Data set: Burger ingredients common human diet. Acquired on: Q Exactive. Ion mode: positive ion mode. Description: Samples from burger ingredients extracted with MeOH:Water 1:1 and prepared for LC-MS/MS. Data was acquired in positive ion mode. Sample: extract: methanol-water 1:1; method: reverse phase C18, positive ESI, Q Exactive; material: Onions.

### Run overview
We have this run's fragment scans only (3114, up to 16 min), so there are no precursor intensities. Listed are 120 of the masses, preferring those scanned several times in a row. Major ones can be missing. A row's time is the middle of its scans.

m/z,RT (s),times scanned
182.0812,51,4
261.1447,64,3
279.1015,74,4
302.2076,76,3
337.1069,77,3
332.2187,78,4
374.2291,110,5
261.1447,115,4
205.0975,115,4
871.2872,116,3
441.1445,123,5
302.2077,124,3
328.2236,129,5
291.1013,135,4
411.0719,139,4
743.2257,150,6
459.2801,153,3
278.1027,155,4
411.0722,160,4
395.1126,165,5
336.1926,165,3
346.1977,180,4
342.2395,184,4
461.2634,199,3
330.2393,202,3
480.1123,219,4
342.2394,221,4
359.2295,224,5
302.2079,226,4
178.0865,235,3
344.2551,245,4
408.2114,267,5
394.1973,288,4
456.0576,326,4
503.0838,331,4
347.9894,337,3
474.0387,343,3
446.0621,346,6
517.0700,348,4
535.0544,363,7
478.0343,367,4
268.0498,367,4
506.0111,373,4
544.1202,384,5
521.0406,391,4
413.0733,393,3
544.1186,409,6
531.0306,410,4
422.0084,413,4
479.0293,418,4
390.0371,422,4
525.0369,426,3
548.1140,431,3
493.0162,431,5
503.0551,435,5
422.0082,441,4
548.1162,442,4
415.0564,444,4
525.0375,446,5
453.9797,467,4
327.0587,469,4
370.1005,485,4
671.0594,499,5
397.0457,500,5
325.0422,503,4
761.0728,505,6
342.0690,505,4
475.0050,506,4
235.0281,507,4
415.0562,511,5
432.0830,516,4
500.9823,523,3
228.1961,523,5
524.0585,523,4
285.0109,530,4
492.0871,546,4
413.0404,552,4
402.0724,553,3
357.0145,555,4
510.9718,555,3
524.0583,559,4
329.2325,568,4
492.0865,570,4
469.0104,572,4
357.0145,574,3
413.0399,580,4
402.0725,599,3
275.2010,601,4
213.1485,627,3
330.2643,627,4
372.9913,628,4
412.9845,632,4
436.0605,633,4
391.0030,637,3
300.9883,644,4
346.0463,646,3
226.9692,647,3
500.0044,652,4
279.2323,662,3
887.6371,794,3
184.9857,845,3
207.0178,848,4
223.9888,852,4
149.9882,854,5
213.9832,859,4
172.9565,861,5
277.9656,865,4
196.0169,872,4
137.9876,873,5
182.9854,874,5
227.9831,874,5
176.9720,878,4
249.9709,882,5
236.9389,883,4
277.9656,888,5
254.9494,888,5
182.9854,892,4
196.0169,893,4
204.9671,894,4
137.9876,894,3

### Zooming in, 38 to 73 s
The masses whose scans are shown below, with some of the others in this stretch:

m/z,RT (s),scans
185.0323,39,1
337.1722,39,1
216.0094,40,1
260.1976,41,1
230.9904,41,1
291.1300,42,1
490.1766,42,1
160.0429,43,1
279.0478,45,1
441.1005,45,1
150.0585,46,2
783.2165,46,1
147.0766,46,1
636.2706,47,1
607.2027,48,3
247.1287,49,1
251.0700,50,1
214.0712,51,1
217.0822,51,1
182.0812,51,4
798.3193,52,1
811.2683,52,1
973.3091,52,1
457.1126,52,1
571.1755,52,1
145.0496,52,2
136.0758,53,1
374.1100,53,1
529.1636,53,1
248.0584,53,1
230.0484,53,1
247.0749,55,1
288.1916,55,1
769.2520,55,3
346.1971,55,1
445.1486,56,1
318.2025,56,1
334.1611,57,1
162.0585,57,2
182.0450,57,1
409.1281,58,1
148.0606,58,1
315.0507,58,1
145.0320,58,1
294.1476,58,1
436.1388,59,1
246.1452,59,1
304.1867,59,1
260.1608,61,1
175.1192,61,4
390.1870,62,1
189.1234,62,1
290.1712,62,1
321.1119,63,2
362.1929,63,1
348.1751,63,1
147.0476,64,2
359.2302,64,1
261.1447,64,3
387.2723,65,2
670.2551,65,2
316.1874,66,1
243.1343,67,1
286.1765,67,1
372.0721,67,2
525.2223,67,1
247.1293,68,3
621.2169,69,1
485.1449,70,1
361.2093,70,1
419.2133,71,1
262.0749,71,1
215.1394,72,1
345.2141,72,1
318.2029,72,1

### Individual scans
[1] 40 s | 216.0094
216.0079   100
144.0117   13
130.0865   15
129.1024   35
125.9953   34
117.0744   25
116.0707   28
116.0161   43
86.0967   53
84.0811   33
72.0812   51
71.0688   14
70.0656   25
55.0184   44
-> Fragments with one fitting formula: 55.0184 C3H3O+.

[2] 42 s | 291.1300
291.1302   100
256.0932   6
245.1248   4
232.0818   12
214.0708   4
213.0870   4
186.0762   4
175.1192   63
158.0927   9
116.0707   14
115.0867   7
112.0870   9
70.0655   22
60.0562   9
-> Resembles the [M+H]+ spectrum of 5-carbamimidamido-2-(3-carboxypropanoylamino)pentanoic acid (N=C(N)NCCCC(NC(=O)CCC(=O)O)C(=O)O, m/z 275.1350); the precursor differs by +O. (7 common, 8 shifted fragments) Likely C10H18N4O6, observed as [M+H]+. The scaffold is a hypothesis.
Peak assignments: 70.0655 C4H8N+ | 112.0870 C5H10N3+ | 116.0707 C5H10NO2+ | 158.0927 C6H12N3O2+ | 175.1192 C6H15N4O2+ | 213.0870 C9H13N2O4+ (loss of CH6N2O2) | 214.0708 C9H12NO5+ (loss of CH7N3O) | 232.0818 C9H14NO6+ (loss of CH5N3) | 256.0932 C10H14N3O5+ (loss of H2O + NH3) | 291.1302 C10H19N4O6+ precursor

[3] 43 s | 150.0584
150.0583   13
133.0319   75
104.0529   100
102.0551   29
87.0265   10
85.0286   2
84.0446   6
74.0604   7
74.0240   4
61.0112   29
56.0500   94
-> [M+H]+, C5H11NO2S, CSCCC(N)C(=O)O, Methionine [level 2].
Peak assignments: 56.0500 C3H6N+ (loss of C2H6O2S) | 61.0112 C2H5S+ (loss of C3H7NO2) | 74.0240 C2H4NO2+ (loss of C3H8S) | 74.0604 C3H8NO+ (loss of C2H4OS) | 84.0446 C4H6NO+ | 85.0286 C4H5O2+ | 87.0265 C4H7S+ (loss of CH5NO2) | 102.0551 C4H8NO2+ (loss of CH4S) | 104.0529 C4H10NS+ (loss of CH2O2) | 133.0319 C5H9O2S+ (loss of NH3) | 150.0583 C5H12NO2S+ precursor

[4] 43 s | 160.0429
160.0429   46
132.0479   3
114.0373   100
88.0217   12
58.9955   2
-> Composition C6H10NO2S+; not identified further. (p = 1.00).
Peak assignments: 88.0217 C3H6NS+ (loss of C3H4O2) | 114.0373 C5H8NS+ (loss of CH2O2) | 160.0429 C6H10NO2S+ precursor
Structure candidates for C6H9NO2S [M+H]+, most likely first: CC1=CSCC(C(=O)O)N1 (in silico), p=0.11 | CC1=NC(C(=O)O)CCS1 (in silico), p=0.05 | not listed, p=0.84

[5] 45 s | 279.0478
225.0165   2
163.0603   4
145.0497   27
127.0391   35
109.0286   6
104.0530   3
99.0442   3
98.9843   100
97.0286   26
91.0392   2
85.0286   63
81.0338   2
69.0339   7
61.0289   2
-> Composition C6H16O10P+; not identified further. (p = 0.99). Class: Organic phosphoric acids and derivatives.
Peak assignments: 69.0339 C4H5O+ | 85.0286 C4H5O2+ | 97.0286 C5H5O2+ | 98.9843 H4O4P+ | 109.0286 C6H5O2+ | 127.0391 C6H7O3+ | 145.0497 C6H9O4+

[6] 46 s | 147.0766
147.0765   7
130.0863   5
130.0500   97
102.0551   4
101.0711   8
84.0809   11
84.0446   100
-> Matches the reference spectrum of Glutamine. Formula C5H10N2O3, ion [M+H]+, structure NC(=O)CCC(N)C(=O)O. Class: Carboxylic acids and derivatives.
Peak assignments: 84.0446 C4H6NO+ (loss of CH5NO2) | 101.0711 C4H9N2O+ (loss of CH2O2) | 102.0551 C4H8NO2+ (loss of CH3NO) | 130.0500 C5H8NO3+ (loss of NH3) | 147.0765 C5H11N2O3+ precursor

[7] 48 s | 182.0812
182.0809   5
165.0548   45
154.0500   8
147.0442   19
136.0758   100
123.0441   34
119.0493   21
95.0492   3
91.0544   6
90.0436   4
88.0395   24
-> Level 2: Tyrosine | C9H11NO3 | [M+H]+ | NC(Cc1ccc(O)cc1)C(=O)O. (Organic acids and derivatives > Carboxylic acids and derivatives).
Peak assignments: 91.0544 C7H7+ (loss of C2H5NO3) | 95.0492 C6H7O+ (loss of C3H5NO2) | 119.0493 C8H7O+ (loss of CH5NO2) | 123.0441 C7H7O2+ (loss of C2H5NO) | 136.0758 C8H10NO+ (loss of CH2O2) | 147.0442 C9H7O2+ (loss of H2O + NH3) | 165.0548 C9H9O3+ (loss of NH3) | 182.0809 C9H12NO3+ precursor

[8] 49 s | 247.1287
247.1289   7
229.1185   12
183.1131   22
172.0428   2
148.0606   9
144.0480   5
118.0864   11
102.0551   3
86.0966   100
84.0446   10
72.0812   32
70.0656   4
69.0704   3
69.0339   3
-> Ion C10H19N2O5+, likely [M+H]+ of C10H18N2O5; structure open. (p = 0.99). Class: Carboxylic acids and derivatives.
Peak assignments: 72.0812 C4H10N+ | 84.0446 C4H6NO+ | 86.0966 C5H12N+ | 118.0864 C5H12NO2+ | 148.0606 C5H10NO4+ (loss of C5H9NO) | 183.1131 C9H15N2O2+ (loss of CH2O2 + H2O) | 229.1185 C10H17N2O4+ (loss of H2O) | 247.1289 C10H19N2O5+ precursor
Structure candidates for C10H18N2O5 [M+H]+, most likely first: Ile-Asp, CCC(C)C(N)C(=O)NC(CC(=O)O)C(=O)O, p=0.14 | Leu-Asp, CC(C)CC(N)C(=O)NC(CC(=O)O)C(=O)O, p=0.12 | Asp-Ile, CCC(C)C(NC(=O)C(N)CC(=O)O)C(=O)O, p=0.03 | not listed, p=0.71

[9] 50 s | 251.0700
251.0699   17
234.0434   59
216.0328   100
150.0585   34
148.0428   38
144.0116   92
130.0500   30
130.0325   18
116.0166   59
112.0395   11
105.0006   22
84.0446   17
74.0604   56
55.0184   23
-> Ion C8H15N2O5S+, likely [M+H]+ of C8H14N2O5S; structure open. (p = 0.97). Class: Carboxylic acids and derivatives.
Peak assignments: 55.0184 C3H3O+ | 74.0604 C3H8NO+ | 84.0446 C4H6NO+ | 105.0006 C3H5O2S+ | 112.0395 C5H6NO2+ | 116.0166 C4H6NOS+ | 130.0325 C5H8NOS+ | 130.0500 C5H8NO3+ | 144.0116 C5H6NO2S+ | 148.0428 C5H10NO2S+ | 150.0585 C5H12NO2S+ | 216.0328 C8H10NO4S+ (loss of H2O + NH3) | 234.0434 C8H12NO5S+ (loss of NH3) | 251.0699 C8H15N2O5S+ precursor
Structure candidates for C8H14N2O5S [M+H]+, most likely first: NC(CSCCC(=O)O)C(=O)NCC(=O)O (in silico), p=0.07 | NC(CSCCC(=O)NCC(=O)O)C(=O)O (in silico), p=0.04 | not listed, p=0.89

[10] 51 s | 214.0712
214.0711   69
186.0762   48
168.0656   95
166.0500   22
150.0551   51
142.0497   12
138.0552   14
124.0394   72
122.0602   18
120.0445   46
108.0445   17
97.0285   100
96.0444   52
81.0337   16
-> Composition C9H12NO5+; not identified further. (p = 0.99).
Peak assignments: 81.0337 C5H5O+ | 96.0444 C5H6NO+ | 97.0285 C5H5O2+ | 108.0445 C6H6NO+ | 120.0445 C7H6NO+ (loss of C2H6O4) | 122.0602 C7H8NO+ (loss of C2H4O4) | 124.0394 C6H6NO2+ (loss of C3H6O3) | 138.0552 C7H8NO2+ (loss of C2H4O3) | 142.0497 C6H8NO3+ (loss of C3H4O2) | 150.0551 C8H8NO2+ (loss of CH2O2 + H2O) | 166.0500 C8H8NO3+ (loss of CH4O2) | 168.0656 C8H10NO3+ (loss of CH2O2) | 186.0762 C8H12NO4+ (loss of CO) | 214.0711 C9H12NO5+ precursor

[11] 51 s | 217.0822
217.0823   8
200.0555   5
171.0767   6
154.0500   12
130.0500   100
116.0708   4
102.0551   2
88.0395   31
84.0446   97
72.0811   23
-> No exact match. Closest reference: Glutamylglycine, NC(CCC(=O)NCC(=O)O)C(=O)O ([M+H]+ 205.0819), shifted by +12.0000 (+C). 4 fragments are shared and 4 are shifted. Ion C8H13N2O5+, neutral C8H12N2O5. Treat the relationship as a lead only.
Peak assignments: 84.0446 C4H6NO+ | 88.0395 C3H6NO2+ | 102.0551 C4H8NO2+ | 130.0500 C5H8NO3+ (loss of C3H5NO2) | 154.0500 C7H8NO3+ (loss of CH5NO2) | 171.0767 C7H11N2O3+ (loss of CH2O2) | 200.0555 C8H10NO5+ (loss of NH3) | 217.0823 C8H13N2O5+ precursor

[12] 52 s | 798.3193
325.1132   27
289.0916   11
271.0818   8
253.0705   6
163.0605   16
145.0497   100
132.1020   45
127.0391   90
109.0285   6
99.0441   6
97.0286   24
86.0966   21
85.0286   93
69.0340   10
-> Fragments with one fitting formula: 163.0605 C6H11O5+, 145.0497 C6H9O4+, 132.1020 C6H14NO2+, 127.0391 C6H7O3+, 109.0285 C6H5O2+, 99.0441 C5H7O2+, 97.0286 C5H5O2+, 86.0966 C5H12N+, 85.0286 C4H5O2+, 69.0340 C4H5O+. Possible markers: 163.0605 (hexose oxonium), 86.0966 (leucine or isoleucine immonium).

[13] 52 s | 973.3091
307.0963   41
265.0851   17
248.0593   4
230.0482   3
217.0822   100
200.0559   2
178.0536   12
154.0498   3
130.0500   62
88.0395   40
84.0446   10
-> Fragments with one fitting formula: 130.0500 C5H8NO3+, 88.0395 C3H6NO2+, 84.0446 C4H6NO+.

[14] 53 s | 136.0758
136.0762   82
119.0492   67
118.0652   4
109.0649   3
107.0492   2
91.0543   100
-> Composition C8H10NO+; not identified further. Possibly formed in the source. (p = 1.00).
Peak assignments: 91.0543 C7H7+ (loss of CH3NO) | 118.0652 C8H8N+ (loss of H2O) | 119.0492 C8H7O+ (loss of NH3) | 136.0762 C8H10NO+ precursor

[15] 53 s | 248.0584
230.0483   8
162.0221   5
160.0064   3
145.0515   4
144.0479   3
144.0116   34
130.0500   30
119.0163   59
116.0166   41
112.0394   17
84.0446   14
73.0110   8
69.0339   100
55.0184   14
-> Tentative composition C9H14NO5S+. Another ion of the same compound would help confirm this. (p = 0.85).
Peak assignments: 55.0184 C3H3O+ | 69.0339 C4H5O+ | 73.0110 C3H5S+ | 84.0446 C4H6NO+ | 112.0394 C5H6NO2+ | 116.0166 C4H6NOS+ | 119.0163 C4H7O2S+ | 130.0500 C5H8NO3+ | 144.0116 C5H6NO2S+ | 162.0221 C5H8NO3S+ (loss of C4H6O2) | 230.0483 C9H12NO4S+ (loss of H2O)

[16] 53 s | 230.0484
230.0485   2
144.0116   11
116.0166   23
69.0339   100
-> Composition C9H12NO4S+; not identified further. (p = 0.97).
Peak assignments: 69.0339 C4H5O+ | 116.0166 C4H6NOS+ | 144.0116 C5H6NO2S+ (loss of C4H6O2) | 230.0485 C9H12NO4S+ precursor

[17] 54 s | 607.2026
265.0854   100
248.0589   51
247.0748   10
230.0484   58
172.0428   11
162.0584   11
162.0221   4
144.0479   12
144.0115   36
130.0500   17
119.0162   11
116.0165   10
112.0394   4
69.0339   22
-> Fragments with one fitting formula: 130.0500 C5H8NO3+, 69.0339 C4H5O+.

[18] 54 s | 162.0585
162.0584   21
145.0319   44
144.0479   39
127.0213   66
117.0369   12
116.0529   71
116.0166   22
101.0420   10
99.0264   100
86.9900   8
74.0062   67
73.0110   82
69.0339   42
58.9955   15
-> Composition C6H12NO2S+; not identified further. (p = 0.99).
Peak assignments: 58.9955 C2H3S+ | 69.0339 C4H5O+ (loss of C2H7NOS) | 73.0110 C3H5S+ (loss of C3H7NO2) | 74.0062 C2H4NS+ (loss of C4H8O2) | 86.9900 C3H3OS+ (loss of C3H9NO) | 99.0264 C5H7S+ (loss of CH5NO2) | 101.0420 C5H9S+ (loss of CH3NO2) | 116.0166 C4H6NOS+ (loss of C2H6O) | 116.0529 C5H10NS+ (loss of CH2O2) | 117.0369 C5H9OS+ (loss of CH3NO) | 127.0213 C6H7OS+ (loss of H2O + NH3) | 144.0479 C6H10NOS+ (loss of H2O) | 145.0319 C6H9O2S+ (loss of NH3) | 162.0584 C6H12NO2S+ precursor

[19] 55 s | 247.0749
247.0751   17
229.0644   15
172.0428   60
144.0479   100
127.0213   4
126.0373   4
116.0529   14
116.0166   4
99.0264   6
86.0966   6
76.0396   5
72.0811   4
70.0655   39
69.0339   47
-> Ion C9H15N2O4S+, likely [M+H]+ of C9H14N2O4S; structure open. (p = 0.91). Class: Carboxylic acids and derivatives.
Peak assignments: 69.0339 C4H5O+ | 70.0655 C4H8N+ | 72.0811 C4H10N+ | 76.0396 C2H6NO2+ | 86.0966 C5H12N+ | 99.0264 C5H7S+ | 116.0166 C4H6NOS+ | 116.0529 C5H10NS+ | 144.0479 C6H10NOS+ | 172.0428 C7H10NO2S+ (loss of C2H5NO2) | 229.0644 C9H13N2O3S+ (loss of H2O) | 247.0751 C9H15N2O4S+ precursor
Structure candidates for C9H14N2O4S [M+H]+, most likely first: C=C(C)C(=O)NC(CS)C(=O)NCC(=O)O (in silico), p=0.14 | C=C(C)C(=O)SCC(N)C(=O)NCC(=O)O (in silico), p=0.03 | not listed, p=0.83

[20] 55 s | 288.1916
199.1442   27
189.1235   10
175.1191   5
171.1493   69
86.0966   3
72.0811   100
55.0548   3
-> Ion C13H26N3O4+, likely [M+H]+ of C13H25N3O4; structure open. (p = 0.99). Class: Polypeptides.
Peak assignments: 72.0811 C4H10N+ | 171.1493 C9H19N2O+ | 189.1235 C8H17N2O3+ (loss of C5H9NO) | 199.1442 C10H19N2O2+ (loss of C3H7NO2)
Structure candidates for C13H25N3O4 [M+H]+, most likely first: Val-Val-Ala, CC(NC(=O)C(NC(=O)C(N)C(C)C)C(C)C)C(=O)O, p=0.27 | Val-Ala-Val, CC(NC(=O)C(N)C(C)C)C(=O)NC(C(=O)O)C(C)C, p=0.07 | not listed, p=0.66

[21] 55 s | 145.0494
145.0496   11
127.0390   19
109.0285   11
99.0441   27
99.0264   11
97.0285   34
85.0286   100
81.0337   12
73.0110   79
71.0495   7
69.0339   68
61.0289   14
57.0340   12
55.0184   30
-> Composition C6H9O4+; not identified further. (p = 1.00).
Peak assignments: 55.0184 C3H3O+ (loss of C3H6O3) | 57.0340 C3H5O+ (loss of C3H4O3) | 61.0289 C2H5O2+ (loss of C4H4O2) | 69.0339 C4H5O+ (loss of C2H4O3) | 71.0495 C4H7O+ (loss of C2H2O3) | 81.0337 C5H5O+ (loss of CH2O2 + H2O) | 85.0286 C4H5O2+ (loss of C2H4O2) | 97.0285 C5H5O2+ (loss of CH4O2) | 99.0441 C5H7O2+ (loss of CH2O2) | 109.0285 C6H5O2+ (loss of 2 H2O) | 127.0390 C6H7O3+ (loss of H2O) | 145.0496 C6H9O4+ precursor

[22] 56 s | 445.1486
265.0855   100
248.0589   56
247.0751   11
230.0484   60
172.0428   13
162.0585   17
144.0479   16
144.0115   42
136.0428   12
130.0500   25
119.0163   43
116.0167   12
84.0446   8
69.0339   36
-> Losses from the precursor: C6H12O6 to 265.0855. Fragments with one fitting formula: 130.0500 C5H8NO3+, 84.0446 C4H6NO+, 69.0339 C4H5O+.

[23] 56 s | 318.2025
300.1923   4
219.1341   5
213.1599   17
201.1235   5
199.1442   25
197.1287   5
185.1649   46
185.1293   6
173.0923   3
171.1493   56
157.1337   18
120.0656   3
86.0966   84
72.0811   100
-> Ion C14H28N3O5+, likely [M+H]+ of C14H27N3O5; structure open. (p = 0.97). Class: Polypeptides.
Peak assignments: 72.0811 C4H10N+ | 86.0966 C5H12N+ | 157.1337 C8H17N2O+ | 171.1493 C9H19N2O+ | 185.1293 C9H17N2O2+ | 185.1649 C10H21N2O+ | 197.1287 C10H17N2O2+ | 199.1442 C10H19N2O2+ | 201.1235 C9H17N2O3+ | 213.1599 C11H21N2O2+ | 219.1341 C9H19N2O4+ (loss of C5H9NO) | 300.1923 C14H26N3O4+ (loss of H2O)

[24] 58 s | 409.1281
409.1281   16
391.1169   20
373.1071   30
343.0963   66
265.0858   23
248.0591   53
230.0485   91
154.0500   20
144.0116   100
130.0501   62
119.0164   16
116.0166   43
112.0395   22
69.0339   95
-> Losses from the precursor: H2O to 391.1169, 2 H2O to 373.1071. Ranked ion formulas (unconfirmed): C15H25N2O9S+ 0.89. Top candidate: [M+H]+ of C15H24N2O9S. Under C15H25N2O9S+: assigned ions: 391.1169 C15H23N2O8S+, 373.1071 C15H21N2O7S+, 343.0963 C14H19N2O6S+, 265.0858 C9H17N2O5S+, 248.0591 C9H14NO5S+, 230.0485 C9H12NO4S+, 154.0500 C7H8NO3+, 144.0116 C5H6NO2S+, 130.0501 C5H8NO3+, 119.0164 C4H7O2S+, 116.0166 C4H6NOS+, 112.0395 C5H6NO2+, 69.0339 C4H5O+.

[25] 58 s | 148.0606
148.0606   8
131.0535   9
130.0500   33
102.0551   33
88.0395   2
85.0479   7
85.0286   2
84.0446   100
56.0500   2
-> [M+H]+ of glutamic acid (C5H9NO4); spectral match. OC(=O)C(N)CCC(=O)O.
Peak assignments: 56.0500 C3H6N+ (loss of C2H4O4) | 84.0446 C4H6NO+ (loss of CH2O2 + H2O) | 85.0286 C4H5O2+ (loss of CH5NO2) | 102.0551 C4H8NO2+ (loss of CH2O2) | 130.0500 C5H8NO3+ (loss of H2O) | 148.0606 C5H10NO4+ precursor

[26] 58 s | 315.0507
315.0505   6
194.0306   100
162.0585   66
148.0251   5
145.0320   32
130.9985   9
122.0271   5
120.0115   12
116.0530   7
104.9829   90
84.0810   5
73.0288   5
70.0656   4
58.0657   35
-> Ion C9H19N2O4S3+, likely [M+H]+ of C9H18N2O4S3; structure open. (p = 0.98). Class: Carboxylic acids and derivatives.
Peak assignments: 58.0657 C3H8N+ | 70.0656 C4H8N+ | 73.0288 C3H5O2+ | 84.0810 C5H10N+ | 104.9829 C3H5S2+ | 116.0530 C5H10NS+ | 120.0115 C3H6NO2S+ | 122.0271 C3H8NO2S+ | 130.9985 C5H7S2+ | 145.0320 C6H9O2S+ | 148.0251 C5H10NS2+ | 162.0585 C6H12NO2S+ | 194.0306 C6H12NO2S2+ | 315.0505 C9H19N2O4S3+ precursor

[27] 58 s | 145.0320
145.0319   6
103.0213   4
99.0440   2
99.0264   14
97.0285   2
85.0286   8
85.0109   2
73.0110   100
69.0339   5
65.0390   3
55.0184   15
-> Composition C6H9O2S+; not identified further. (p = 0.99).
Peak assignments: 55.0184 C3H3O+ (loss of C3H6OS) | 69.0339 C4H5O+ (loss of C2H4OS) | 73.0110 C3H5S+ (loss of C3H4O2) | 85.0286 C4H5O2+ (loss of C2H4S) | 99.0264 C5H7S+ (loss of CH2O2) | 145.0319 C6H9O2S+ precursor

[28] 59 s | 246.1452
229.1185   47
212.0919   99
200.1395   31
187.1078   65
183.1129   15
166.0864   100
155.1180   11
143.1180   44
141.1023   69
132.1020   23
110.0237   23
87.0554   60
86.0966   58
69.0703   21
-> Ion C10H20N3O4+, likely [M+H]+ of C10H19N3O4; structure open. (p = 0.99). Class: Carboxylic acids and derivatives.
Peak assignments: 69.0703 C5H9+ | 86.0966 C5H12N+ | 87.0554 C3H7N2O+ | 110.0237 C5H4NO2+ | 132.1020 C6H14NO2+ | 141.1023 C7H13N2O+ | 143.1180 C7H15N2O+ | 155.1180 C8H15N2O+ (loss of C2H5NO3) | 166.0864 C9H12NO2+ | 183.1129 C9H15N2O2+ (loss of CH5NO2) | 187.1078 C8H15N2O3+ (loss of C2H5NO) | 200.1395 C9H18N3O2+ (loss of CH2O2) | 229.1185 C10H17N2O4+ (loss of NH3)
Structure candidates for C10H19N3O4 [M+H]+, most likely first: Asparaginyl-Isoleucine, CCC(C)C(NC(=O)C(N)CC(N)=O)C(=O)O, p=0.18 | Asn-Leu, CC(C)CC(NC(=O)C(N)CC(N)=O)C(=O)O, p=0.04 | not listed, p=0.78

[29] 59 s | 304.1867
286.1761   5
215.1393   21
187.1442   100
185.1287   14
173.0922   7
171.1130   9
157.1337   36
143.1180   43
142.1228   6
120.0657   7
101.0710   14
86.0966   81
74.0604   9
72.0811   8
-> Ion C13H26N3O5+, likely [M+H]+ of C13H25N3O5; structure open. (p = 0.98). Class: Polypeptides.
Peak assignments: 72.0811 C4H10N+ | 74.0604 C3H8NO+ | 86.0966 C5H12N+ | 101.0710 C4H9N2O+ | 120.0657 C4H10NO3+ | 142.1228 C8H16NO+ | 143.1180 C7H15N2O+ | 157.1337 C8H17N2O+ | 171.1130 C8H15N2O2+ | 173.0922 C7H13N2O3+ | 185.1287 C9H17N2O2+ | 187.1442 C9H19N2O2+ | 215.1393 C10H19N2O3+ (loss of C3H7NO2) | 286.1761 C13H24N3O4+ (loss of H2O)
Structure candidates for C13H25N3O5 [M+H]+, most likely first: Leu-Ala-Thr, CC(C)CC(N)C(=O)NC(C)C(=O)NC(C(=O)O)C(C)O, p=0.11 | not listed, p=0.89

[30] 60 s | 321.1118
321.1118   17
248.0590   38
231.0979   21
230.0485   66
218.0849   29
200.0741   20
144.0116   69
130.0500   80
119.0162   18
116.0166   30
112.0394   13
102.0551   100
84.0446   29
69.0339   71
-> Composition C12H21N2O6S+; not identified further. (p = 0.92).
Peak assignments: 69.0339 C4H5O+ | 84.0446 C4H6NO+ | 102.0551 C4H8NO2+ | 112.0394 C5H6NO2+ | 116.0166 C4H6NOS+ | 119.0162 C4H7O2S+ | 130.0500 C5H8NO3+ | 144.0116 C5H6NO2S+ | 200.0741 C9H14NO2S+ | 218.0849 C9H16NO3S+ | 230.0485 C9H12NO4S+ (loss of C3H9NO2) | 231.0979 C9H15N2O5+ (loss of C3H6OS) | 248.0590 C9H14NO5S+ (loss of C3H7NO) | 321.1118 C12H21N2O6S+ precursor

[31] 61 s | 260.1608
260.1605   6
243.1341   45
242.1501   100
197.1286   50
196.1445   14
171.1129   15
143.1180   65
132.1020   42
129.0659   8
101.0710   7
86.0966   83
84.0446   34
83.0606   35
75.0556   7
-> Ion C11H22N3O4+, likely [M+H]+ of C11H21N3O4; structure open. (p = 0.99).
Peak assignments: 75.0556 C2H7N2O+ | 83.0606 C4H7N2+ | 84.0446 C4H6NO+ | 86.0966 C5H12N+ | 101.0710 C4H9N2O+ | 129.0659 C5H9N2O2+ | 132.1020 C6H14NO2+ | 143.1180 C7H15N2O+ | 171.1129 C8H15N2O2+ (loss of C3H7NO2) | 196.1445 C10H18N3O+ (loss of CH2O2 + H2O) | 197.1286 C10H17N2O2+ (loss of CH5NO2) | 242.1501 C11H20N3O3+ (loss of H2O) | 243.1341 C11H19N2O4+ (loss of NH3) | 260.1605 C11H22N3O4+ precursor
Structure candidates for C11H21N3O4 [M+H]+, most likely first: Gln-Ile, CCC(C)C(NC(=O)C(N)CCC(N)=O)C(=O)O, p=0.10 | Gln-Leu, CC(C)CC(NC(=O)C(N)CCC(N)=O)C(=O)O, p=0.06 | not listed, p=0.84

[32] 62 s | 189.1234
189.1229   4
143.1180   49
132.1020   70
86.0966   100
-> Ion C8H17N2O3+, likely [M+H]+ of C8H16N2O3; structure open. (p = 0.98).
Peak assignments: 86.0966 C5H12N+ | 132.1020 C6H14NO2+ (loss of C2H3NO) | 143.1180 C7H15N2O+ (loss of CH2O2) | 189.1229 C8H17N2O3+ precursor
Structure candidates for C8H16N2O3 [M+H]+, most likely first: Gly-Ile, CCC(C)C(NC(=O)CN)C(=O)O, p=0.16 | Gly-Leu, CC(C)CC(NC(=O)CN)C(=O)O, p=0.12 | not listed, p=0.72

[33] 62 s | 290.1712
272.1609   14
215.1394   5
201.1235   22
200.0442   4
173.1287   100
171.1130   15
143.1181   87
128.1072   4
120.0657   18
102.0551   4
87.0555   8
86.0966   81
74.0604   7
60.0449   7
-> Ion C12H24N3O5+, likely [M+H]+ of C12H23N3O5; structure open. (p = 1.00). Class: Carboxylic acids and derivatives.
Peak assignments: 60.0449 C2H6NO+ | 74.0604 C3H8NO+ | 86.0966 C5H12N+ | 87.0555 C3H7N2O+ | 120.0657 C4H10NO3+ | 143.1181 C7H15N2O+ | 171.1130 C8H15N2O2+ | 173.1287 C8H17N2O2+ | 201.1235 C9H17N2O3+ (loss of C3H7NO2) | 215.1394 C10H19N2O3+ (loss of C2H5NO2) | 272.1609 C12H22N3O4+ (loss of H2O)
Structure candidates for C12H23N3O5 [M+H]+, most likely first: Leu-Ser-Ala, CC(C)CC(N)C(=O)NC(CO)C(=O)NC(C)C(=O)O, p=0.08 | Ser-Leu-Ala, CC(C)CC(NC(=O)C(N)CO)C(=O)NC(C)C(=O)O, p=0.07 | Gly-Leu-Thr, CC(C)CC(NC(=O)CN)C(=O)NC(C(=O)O)C(C)O, p=0.06 | not listed, p=0.79

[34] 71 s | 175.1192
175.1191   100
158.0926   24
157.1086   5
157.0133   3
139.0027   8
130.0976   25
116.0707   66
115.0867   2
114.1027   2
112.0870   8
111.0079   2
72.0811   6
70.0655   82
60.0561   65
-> [M+H]+, C6H14N4O2, N=C(N)NCCCC(N)C(=O)O, Arginine [level 2].
Peak assignments: 70.0655 C4H8N+ | 72.0811 C4H10N+ | 112.0870 C5H10N3+ (loss of CH5NO2) | 114.1027 C5H12N3+ (loss of CH3NO2) | 115.0867 C5H11N2O+ (loss of CH4N2O) | 116.0707 C5H10NO2+ from *CCCC(N)C(=O)O | 130.0976 C5H12N3O+ (loss of CH3NO) | 157.1086 C6H13N4O+ (loss of H2O) | 158.0926 C6H12N3O2+ (loss of NH3) | 175.1191 C6H15N4O2+ precursor

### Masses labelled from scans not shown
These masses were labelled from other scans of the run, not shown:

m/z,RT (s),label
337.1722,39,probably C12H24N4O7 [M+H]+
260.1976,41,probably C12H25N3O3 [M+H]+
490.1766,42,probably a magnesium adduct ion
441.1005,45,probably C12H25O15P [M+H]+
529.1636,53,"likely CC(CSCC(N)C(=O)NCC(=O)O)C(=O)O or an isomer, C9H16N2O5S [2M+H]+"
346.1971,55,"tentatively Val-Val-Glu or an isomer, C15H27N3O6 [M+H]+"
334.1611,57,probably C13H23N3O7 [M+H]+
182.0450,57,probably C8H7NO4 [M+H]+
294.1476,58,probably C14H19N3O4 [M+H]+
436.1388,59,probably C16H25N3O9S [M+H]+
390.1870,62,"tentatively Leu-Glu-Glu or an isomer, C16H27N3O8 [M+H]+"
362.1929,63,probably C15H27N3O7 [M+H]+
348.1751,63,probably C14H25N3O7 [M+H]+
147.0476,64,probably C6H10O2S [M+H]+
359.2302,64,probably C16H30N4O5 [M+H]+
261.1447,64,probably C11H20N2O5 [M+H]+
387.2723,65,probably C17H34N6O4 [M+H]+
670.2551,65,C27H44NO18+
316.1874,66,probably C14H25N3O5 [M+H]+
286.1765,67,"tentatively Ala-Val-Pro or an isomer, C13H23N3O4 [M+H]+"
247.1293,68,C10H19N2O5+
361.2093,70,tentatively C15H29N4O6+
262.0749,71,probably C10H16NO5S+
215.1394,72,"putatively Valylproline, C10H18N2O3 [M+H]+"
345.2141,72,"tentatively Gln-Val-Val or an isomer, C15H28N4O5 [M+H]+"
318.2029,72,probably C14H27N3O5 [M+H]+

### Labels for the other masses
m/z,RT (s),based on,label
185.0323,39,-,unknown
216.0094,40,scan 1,unknown
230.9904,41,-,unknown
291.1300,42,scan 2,probably C10H18N4O6 [M+H]+
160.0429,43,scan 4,C6H10NO2S+
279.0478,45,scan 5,C6H16O10P+
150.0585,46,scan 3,"putatively Methionine, C5H11NO2S [M+H]+"
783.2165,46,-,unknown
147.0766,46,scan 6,"putatively Glutamine, C5H10N2O3 [M+H]+"
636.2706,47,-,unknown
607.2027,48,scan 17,unknown
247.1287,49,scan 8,probably C10H18N2O5 [M+H]+
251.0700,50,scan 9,probably C8H14N2O5S [M+H]+
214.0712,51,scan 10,C9H12NO5+
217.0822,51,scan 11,probably C8H12N2O5 [M+H]+
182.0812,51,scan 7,"putatively Tyrosine, C9H11NO3 [M+H]+"
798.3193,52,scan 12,unknown
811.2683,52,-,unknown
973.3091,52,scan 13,unknown
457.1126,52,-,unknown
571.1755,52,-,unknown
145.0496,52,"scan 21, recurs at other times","C6H9O4+ (perhaps background, or a peak's tail)"
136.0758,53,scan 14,C8H10NO+
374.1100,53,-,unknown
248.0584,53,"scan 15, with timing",probably [M+H-NH3]+ of the molecule that gives 529.1636 (likely CC(CSCC(N)C(=O)NCC(=O)O)C(=O)O or an isomer)
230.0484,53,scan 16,C9H12NO4S+
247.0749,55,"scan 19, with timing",probably [M+H-H2O]+ of the molecule that gives 529.1636 (likely CC(CSCC(N)C(=O)NCC(=O)O)C(=O)O or an isomer)
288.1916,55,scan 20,probably C13H25N3O4 [M+H]+
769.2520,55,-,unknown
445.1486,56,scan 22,unknown
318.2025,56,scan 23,probably C14H27N3O5 [M+H]+
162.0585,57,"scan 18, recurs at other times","C6H12NO2S+ (perhaps background, or a peak's tail)"
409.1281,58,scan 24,unknown
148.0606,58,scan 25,"putatively glutamic acid, C5H9NO4 [M+H]+"
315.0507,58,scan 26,probably C9H18N2O4S3 [M+H]+
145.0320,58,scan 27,C6H9O2S+
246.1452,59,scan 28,probably C10H19N3O4 [M+H]+
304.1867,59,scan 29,probably C13H25N3O5 [M+H]+
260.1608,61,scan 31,probably C11H21N3O4 [M+H]+
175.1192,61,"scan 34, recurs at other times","putatively Arginine, C6H14N4O2 [M+H]+ (perhaps background, or a peak's tail)"
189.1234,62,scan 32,probably C8H16N2O3 [M+H]+
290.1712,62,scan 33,probably C12H23N3O5 [M+H]+
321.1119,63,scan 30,C12H21N2O6S+
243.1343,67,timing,probably [M+H-H2O]+ of the molecule that gives 261.1447 (C11H20N2O5)
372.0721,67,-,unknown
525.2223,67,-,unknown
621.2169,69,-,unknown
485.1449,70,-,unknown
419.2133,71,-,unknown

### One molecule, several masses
- At 53 s, 3 masses probably come from one molecule, likely CC(CSCC(N)C(=O)NCC(=O)O)C(=O)O or an isomer (C9H16N2O5S): 529.1636 [2M+H]+, 247.0749 [M+H-H2O]+ and 248.0584 [M+H-NH3]+.
- At 64 s, 2 masses probably come from one molecule, C11H20N2O5: 261.1447 [M+H]+ and 243.1343 [M+H-H2O]+.